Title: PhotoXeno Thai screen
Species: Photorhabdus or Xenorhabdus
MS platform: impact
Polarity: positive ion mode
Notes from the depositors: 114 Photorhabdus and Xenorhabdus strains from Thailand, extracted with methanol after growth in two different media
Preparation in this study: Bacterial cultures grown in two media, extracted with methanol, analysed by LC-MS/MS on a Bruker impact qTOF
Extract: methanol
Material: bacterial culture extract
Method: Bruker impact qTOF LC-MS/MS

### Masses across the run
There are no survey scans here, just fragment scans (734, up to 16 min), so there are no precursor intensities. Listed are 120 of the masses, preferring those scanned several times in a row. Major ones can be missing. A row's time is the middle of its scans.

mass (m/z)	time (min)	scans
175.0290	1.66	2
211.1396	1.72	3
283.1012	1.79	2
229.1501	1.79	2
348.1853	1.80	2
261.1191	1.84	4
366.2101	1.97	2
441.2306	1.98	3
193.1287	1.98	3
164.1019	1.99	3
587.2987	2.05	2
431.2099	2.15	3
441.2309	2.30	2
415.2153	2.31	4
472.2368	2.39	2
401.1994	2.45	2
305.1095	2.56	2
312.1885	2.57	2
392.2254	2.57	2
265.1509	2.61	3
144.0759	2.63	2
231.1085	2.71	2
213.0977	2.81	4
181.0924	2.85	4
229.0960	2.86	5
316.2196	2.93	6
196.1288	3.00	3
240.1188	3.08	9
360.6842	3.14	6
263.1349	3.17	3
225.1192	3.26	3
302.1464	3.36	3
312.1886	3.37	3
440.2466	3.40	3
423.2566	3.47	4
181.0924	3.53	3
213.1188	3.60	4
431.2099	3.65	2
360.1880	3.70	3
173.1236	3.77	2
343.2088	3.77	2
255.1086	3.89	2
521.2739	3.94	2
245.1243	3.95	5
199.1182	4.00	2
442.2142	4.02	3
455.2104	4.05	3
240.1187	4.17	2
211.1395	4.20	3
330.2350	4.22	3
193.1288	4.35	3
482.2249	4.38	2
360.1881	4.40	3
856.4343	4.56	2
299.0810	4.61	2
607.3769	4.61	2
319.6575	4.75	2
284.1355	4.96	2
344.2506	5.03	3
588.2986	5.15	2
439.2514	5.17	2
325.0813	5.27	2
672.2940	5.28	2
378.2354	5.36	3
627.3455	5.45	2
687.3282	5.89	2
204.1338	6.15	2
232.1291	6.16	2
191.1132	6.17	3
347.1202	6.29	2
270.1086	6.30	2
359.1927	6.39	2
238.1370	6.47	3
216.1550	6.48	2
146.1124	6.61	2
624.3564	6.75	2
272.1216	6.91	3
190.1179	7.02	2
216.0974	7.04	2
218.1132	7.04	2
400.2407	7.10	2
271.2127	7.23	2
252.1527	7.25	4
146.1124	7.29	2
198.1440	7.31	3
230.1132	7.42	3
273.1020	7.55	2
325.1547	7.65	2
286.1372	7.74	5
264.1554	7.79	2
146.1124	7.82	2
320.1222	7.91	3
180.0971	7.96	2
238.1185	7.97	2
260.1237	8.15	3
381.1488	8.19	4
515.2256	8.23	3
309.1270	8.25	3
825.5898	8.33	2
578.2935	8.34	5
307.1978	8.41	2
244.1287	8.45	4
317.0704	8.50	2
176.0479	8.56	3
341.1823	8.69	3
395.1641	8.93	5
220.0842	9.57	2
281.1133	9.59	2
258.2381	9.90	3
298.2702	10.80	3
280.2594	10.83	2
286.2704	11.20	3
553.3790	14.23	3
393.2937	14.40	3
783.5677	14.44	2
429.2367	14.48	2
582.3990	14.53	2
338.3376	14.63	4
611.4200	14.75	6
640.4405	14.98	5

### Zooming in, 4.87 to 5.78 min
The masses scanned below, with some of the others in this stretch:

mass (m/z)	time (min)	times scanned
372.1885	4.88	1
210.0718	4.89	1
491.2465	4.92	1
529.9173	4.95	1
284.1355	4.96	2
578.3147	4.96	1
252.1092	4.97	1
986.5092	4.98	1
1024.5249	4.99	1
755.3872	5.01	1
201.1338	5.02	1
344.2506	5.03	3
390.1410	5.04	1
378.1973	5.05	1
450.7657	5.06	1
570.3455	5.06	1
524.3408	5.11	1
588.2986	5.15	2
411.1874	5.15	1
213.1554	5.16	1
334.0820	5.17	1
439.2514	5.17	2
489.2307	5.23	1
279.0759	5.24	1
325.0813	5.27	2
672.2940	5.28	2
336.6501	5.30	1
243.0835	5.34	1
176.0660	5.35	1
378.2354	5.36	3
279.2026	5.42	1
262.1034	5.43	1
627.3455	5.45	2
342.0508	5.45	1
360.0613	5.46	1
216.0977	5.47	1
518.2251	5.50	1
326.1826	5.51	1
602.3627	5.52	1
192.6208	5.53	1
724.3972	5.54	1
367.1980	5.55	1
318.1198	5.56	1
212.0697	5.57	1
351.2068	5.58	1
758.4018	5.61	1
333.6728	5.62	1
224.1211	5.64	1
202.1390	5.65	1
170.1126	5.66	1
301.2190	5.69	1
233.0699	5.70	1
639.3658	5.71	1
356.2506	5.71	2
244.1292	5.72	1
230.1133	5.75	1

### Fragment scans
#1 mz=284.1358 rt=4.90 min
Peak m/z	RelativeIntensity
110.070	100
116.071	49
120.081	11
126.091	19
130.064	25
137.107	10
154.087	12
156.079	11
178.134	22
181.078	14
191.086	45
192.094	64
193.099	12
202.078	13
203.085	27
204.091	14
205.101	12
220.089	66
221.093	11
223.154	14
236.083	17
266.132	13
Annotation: [M+H]+ of C16H17N3O2; a weak lead is cyclo(L-Trp-L-Pro), O=C1NC(Cc2c[nH]c3ccccc23)C(=O)N2CCCC12 or something close to it. This scan alone may not settle the call. (p = 0.62)

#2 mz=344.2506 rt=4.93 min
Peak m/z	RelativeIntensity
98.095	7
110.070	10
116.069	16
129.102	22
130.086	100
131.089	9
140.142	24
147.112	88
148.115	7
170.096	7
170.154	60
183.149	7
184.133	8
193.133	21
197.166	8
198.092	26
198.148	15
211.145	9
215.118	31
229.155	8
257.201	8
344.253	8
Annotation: Likely formula C17H33N3O4 ([M+H]+, ion C17H34N3O4+). (p = 0.74)

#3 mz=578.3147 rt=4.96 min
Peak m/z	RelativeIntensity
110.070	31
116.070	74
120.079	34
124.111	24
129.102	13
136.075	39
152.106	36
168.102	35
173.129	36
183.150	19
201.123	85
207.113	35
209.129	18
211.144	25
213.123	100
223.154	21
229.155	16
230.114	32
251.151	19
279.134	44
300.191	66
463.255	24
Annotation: Small ions: 116.070 C5H10NO2+. No formula scored well. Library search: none.

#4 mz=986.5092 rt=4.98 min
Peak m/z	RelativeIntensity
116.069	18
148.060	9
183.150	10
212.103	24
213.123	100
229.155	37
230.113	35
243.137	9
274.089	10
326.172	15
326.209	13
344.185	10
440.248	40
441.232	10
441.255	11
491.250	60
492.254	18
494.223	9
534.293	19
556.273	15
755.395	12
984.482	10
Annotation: Small ions: 116.069 C5H10NO2+. No formula scored well. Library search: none.

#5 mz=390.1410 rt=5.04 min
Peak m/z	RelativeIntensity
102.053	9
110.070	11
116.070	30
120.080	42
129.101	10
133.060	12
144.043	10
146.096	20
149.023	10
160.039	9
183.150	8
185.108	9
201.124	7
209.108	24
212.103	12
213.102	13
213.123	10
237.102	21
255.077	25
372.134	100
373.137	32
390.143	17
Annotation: Best ion formula, uncertain: C22H20N3O4+. (p = 0.51)

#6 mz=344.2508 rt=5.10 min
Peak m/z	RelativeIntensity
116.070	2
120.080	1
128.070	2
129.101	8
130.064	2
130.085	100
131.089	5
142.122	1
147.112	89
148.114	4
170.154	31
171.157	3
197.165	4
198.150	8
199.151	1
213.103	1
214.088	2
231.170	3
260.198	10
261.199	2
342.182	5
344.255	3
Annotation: Likely formula C17H33N3O4 ([M+H]+, ion C17H34N3O4+). (p = 0.76)

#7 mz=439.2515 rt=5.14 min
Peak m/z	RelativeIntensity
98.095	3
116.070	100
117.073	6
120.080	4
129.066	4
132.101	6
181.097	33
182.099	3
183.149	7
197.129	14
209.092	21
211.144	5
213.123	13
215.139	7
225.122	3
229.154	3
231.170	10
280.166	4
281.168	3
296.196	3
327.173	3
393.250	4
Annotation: Best ion formula, uncertain: C21H35N4O6+. (p = 0.79)

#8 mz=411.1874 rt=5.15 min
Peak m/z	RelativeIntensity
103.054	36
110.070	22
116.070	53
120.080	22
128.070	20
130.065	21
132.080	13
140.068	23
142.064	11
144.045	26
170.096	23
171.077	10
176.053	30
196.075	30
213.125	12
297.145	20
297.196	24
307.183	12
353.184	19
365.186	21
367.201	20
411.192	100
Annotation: Mass differences fit CO2 to 367.201. Best ion formula, uncertain: C23H27N2O5+. (p = 0.60)

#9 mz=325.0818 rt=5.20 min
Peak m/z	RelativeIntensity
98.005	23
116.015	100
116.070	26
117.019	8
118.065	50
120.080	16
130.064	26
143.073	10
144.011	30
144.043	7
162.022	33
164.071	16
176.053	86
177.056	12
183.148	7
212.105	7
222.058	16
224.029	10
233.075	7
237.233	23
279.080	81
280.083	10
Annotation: Small ions: 116.070 C5H10NO2+. Candidate ion formulas, none certain: C14H17N2O5S+ 0.54. Top candidate: [M+H]+ of C14H16N2O5S. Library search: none.

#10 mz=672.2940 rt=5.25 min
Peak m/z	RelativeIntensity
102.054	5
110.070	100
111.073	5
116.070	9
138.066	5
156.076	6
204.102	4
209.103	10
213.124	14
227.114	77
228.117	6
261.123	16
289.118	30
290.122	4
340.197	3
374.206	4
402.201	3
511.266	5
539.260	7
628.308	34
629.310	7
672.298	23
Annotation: Mass differences fit CO2 to 628.308. Small ions: 116.070 C5H10NO2+. No formula scored well. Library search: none.

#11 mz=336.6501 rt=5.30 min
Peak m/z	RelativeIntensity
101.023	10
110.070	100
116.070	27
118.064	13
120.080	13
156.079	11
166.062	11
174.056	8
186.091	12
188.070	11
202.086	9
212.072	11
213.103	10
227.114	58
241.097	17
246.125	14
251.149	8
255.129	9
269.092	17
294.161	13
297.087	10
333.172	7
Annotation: Small ions: 116.070 C5H10NO2+. No formula scored well. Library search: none.

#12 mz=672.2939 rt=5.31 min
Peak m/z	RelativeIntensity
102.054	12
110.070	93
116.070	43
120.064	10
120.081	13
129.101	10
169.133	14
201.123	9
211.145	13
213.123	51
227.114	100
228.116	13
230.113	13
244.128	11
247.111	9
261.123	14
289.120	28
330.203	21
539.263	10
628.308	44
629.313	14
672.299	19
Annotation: Mass differences fit CO2 to 628.308. Small ions: 120.064 C4H10NO3+, 116.070 C5H10NO2+, 102.054 C4H8NO2+. No formula scored well. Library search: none.

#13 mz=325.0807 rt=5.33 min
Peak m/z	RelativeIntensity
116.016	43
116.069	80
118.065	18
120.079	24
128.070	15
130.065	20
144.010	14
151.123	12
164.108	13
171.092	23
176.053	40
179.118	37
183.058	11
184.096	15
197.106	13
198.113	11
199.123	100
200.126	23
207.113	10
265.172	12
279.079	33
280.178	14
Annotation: Small ions: 116.069 C5H10NO2+. No formula scored well. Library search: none.

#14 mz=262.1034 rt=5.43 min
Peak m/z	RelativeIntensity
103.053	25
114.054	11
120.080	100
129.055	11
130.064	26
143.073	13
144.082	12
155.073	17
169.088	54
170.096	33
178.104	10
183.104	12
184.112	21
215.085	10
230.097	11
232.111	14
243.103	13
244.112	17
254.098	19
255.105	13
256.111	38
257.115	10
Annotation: Mass differences fit C5H8O4 to 130.064. No formula scored well. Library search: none.

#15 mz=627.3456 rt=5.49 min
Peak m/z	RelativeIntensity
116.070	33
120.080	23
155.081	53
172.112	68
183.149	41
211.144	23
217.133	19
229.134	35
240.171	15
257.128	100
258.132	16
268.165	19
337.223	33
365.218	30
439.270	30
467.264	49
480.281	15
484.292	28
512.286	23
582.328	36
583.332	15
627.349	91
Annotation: Mass differences fit CH3NO to 582.328. Likely formula C32H46N6O7 ([M+H]+, ion C32H47N6O7+). This scan alone may not settle the call. (p = 0.93)

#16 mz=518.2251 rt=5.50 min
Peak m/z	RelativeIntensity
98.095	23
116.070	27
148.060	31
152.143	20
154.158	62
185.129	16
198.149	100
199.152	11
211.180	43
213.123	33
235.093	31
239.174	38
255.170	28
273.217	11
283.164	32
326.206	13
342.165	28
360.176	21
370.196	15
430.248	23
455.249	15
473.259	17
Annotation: Small ions: 154.158 C10H20N+, 152.143 C10H18N+, 116.070 C5H10NO2+, 98.095 C6H12N+. No formula scored well. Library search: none.

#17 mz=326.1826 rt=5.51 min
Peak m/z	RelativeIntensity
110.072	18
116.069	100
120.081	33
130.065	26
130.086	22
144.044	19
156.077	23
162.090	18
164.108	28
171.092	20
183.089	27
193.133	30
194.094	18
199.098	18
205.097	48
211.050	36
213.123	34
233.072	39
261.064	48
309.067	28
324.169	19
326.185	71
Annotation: Small ions: 116.069 C5H10NO2+. No formula scored well. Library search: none.

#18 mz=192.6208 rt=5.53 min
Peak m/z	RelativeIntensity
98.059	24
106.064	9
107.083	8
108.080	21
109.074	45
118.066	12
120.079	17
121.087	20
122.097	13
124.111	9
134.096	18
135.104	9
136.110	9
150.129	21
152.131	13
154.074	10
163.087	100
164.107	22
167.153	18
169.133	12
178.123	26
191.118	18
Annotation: No formula scored well. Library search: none.

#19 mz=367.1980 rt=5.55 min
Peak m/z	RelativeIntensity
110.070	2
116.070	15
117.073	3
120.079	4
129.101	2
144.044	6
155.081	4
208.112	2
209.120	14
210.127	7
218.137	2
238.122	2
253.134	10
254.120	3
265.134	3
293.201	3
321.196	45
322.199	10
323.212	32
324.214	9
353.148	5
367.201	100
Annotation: Likely formula C22H26N2O3 ([M+H]+, ion C22H27N2O3+). (p = 0.84)

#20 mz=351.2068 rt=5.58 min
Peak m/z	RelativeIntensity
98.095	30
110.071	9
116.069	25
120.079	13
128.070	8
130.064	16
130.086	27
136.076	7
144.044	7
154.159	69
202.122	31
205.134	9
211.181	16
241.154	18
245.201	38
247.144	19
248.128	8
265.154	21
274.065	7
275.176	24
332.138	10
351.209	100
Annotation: Small ions: 154.159 C10H20N+, 116.069 C5H10NO2+, 98.095 C6H12N+. Candidate ion formulas, none certain: C22H27N2O2+ 0.20. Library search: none.

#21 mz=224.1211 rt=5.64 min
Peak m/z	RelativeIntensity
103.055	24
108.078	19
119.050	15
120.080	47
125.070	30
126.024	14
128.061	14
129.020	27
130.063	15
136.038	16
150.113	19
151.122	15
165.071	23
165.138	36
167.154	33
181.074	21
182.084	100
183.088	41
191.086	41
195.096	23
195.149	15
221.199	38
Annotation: Small ions: 165.138 C10H17N2+. No formula scored well. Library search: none.

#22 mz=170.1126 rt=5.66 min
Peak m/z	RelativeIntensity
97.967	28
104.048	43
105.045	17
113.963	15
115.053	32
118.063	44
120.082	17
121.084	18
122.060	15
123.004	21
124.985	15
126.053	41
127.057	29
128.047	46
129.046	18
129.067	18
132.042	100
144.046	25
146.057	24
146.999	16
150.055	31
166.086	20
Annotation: No formula scored well. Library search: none.

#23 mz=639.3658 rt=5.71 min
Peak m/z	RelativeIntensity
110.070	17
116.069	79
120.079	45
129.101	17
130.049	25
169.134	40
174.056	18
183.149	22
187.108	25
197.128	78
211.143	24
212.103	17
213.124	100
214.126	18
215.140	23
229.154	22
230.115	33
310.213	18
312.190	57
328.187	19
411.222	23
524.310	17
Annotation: Small ions: 116.069 C5H10NO2+. No formula scored well. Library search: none.

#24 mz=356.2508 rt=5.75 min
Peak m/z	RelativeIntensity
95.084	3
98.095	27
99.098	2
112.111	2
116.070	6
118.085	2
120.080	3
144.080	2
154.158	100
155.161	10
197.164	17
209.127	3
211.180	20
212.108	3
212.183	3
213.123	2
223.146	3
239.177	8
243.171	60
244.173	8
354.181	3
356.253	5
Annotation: Likely formula C18H33N3O4 ([M+H]+, ion C18H34N3O4+). (p = 0.72) Likely class: Carboxylic acids and derivatives. This scan alone may not settle the call.

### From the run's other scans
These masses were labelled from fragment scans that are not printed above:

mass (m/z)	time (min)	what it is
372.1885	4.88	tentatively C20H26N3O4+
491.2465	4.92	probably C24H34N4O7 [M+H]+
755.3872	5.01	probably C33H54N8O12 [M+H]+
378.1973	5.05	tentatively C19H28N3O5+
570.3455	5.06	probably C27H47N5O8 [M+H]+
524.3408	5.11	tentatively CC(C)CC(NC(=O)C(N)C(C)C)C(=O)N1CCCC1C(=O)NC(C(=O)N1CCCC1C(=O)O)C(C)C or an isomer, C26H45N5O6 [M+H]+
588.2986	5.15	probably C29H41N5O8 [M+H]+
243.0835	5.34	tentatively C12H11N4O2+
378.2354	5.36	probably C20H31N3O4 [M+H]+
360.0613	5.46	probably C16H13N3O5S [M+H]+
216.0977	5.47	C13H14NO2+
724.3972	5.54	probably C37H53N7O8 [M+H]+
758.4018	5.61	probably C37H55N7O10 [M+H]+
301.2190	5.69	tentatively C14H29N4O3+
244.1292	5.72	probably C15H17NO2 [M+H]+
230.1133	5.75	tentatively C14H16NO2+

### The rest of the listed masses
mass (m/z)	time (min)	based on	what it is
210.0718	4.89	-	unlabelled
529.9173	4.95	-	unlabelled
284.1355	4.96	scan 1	tentatively cyclo(L-Trp-L-Pro) or an isomer, C16H17N3O2 [M+H]+
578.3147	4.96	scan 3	unlabelled
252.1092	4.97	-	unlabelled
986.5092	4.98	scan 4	unlabelled
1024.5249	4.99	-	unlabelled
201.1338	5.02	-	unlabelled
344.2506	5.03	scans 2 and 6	probably C17H33N3O4 [M+H]+
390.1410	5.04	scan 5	tentatively C22H20N3O4+
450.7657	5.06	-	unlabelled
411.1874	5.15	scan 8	tentatively C23H27N2O5+
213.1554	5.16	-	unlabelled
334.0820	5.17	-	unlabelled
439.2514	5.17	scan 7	tentatively C21H35N4O6+
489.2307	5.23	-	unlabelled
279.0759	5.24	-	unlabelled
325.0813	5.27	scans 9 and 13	unlabelled
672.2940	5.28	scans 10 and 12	unlabelled
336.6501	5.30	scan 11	unlabelled
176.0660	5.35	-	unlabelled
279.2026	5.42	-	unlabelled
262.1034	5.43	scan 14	unlabelled
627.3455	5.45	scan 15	probably C32H46N6O7 [M+H]+
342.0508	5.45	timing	probably [M+H-H2O]+ of the molecule that gives 360.0613 (C16H13N3O5S)
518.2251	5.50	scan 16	unlabelled
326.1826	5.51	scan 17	unlabelled
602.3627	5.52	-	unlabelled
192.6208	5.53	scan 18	unlabelled
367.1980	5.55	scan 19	probably C22H26N2O3 [M+H]+
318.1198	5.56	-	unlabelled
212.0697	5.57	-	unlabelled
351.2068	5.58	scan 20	unlabelled
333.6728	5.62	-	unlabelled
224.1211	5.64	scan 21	unlabelled
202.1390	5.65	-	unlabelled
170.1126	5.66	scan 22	unlabelled
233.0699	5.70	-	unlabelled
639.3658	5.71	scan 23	unlabelled
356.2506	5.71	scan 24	probably C18H33N3O4 [M+H]+

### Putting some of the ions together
- At 5.46 min, 2 masses probably come from one molecule, C16H13N3O5S: 360.0613 [M+H]+ and 342.0508 [M+H-H2O]+.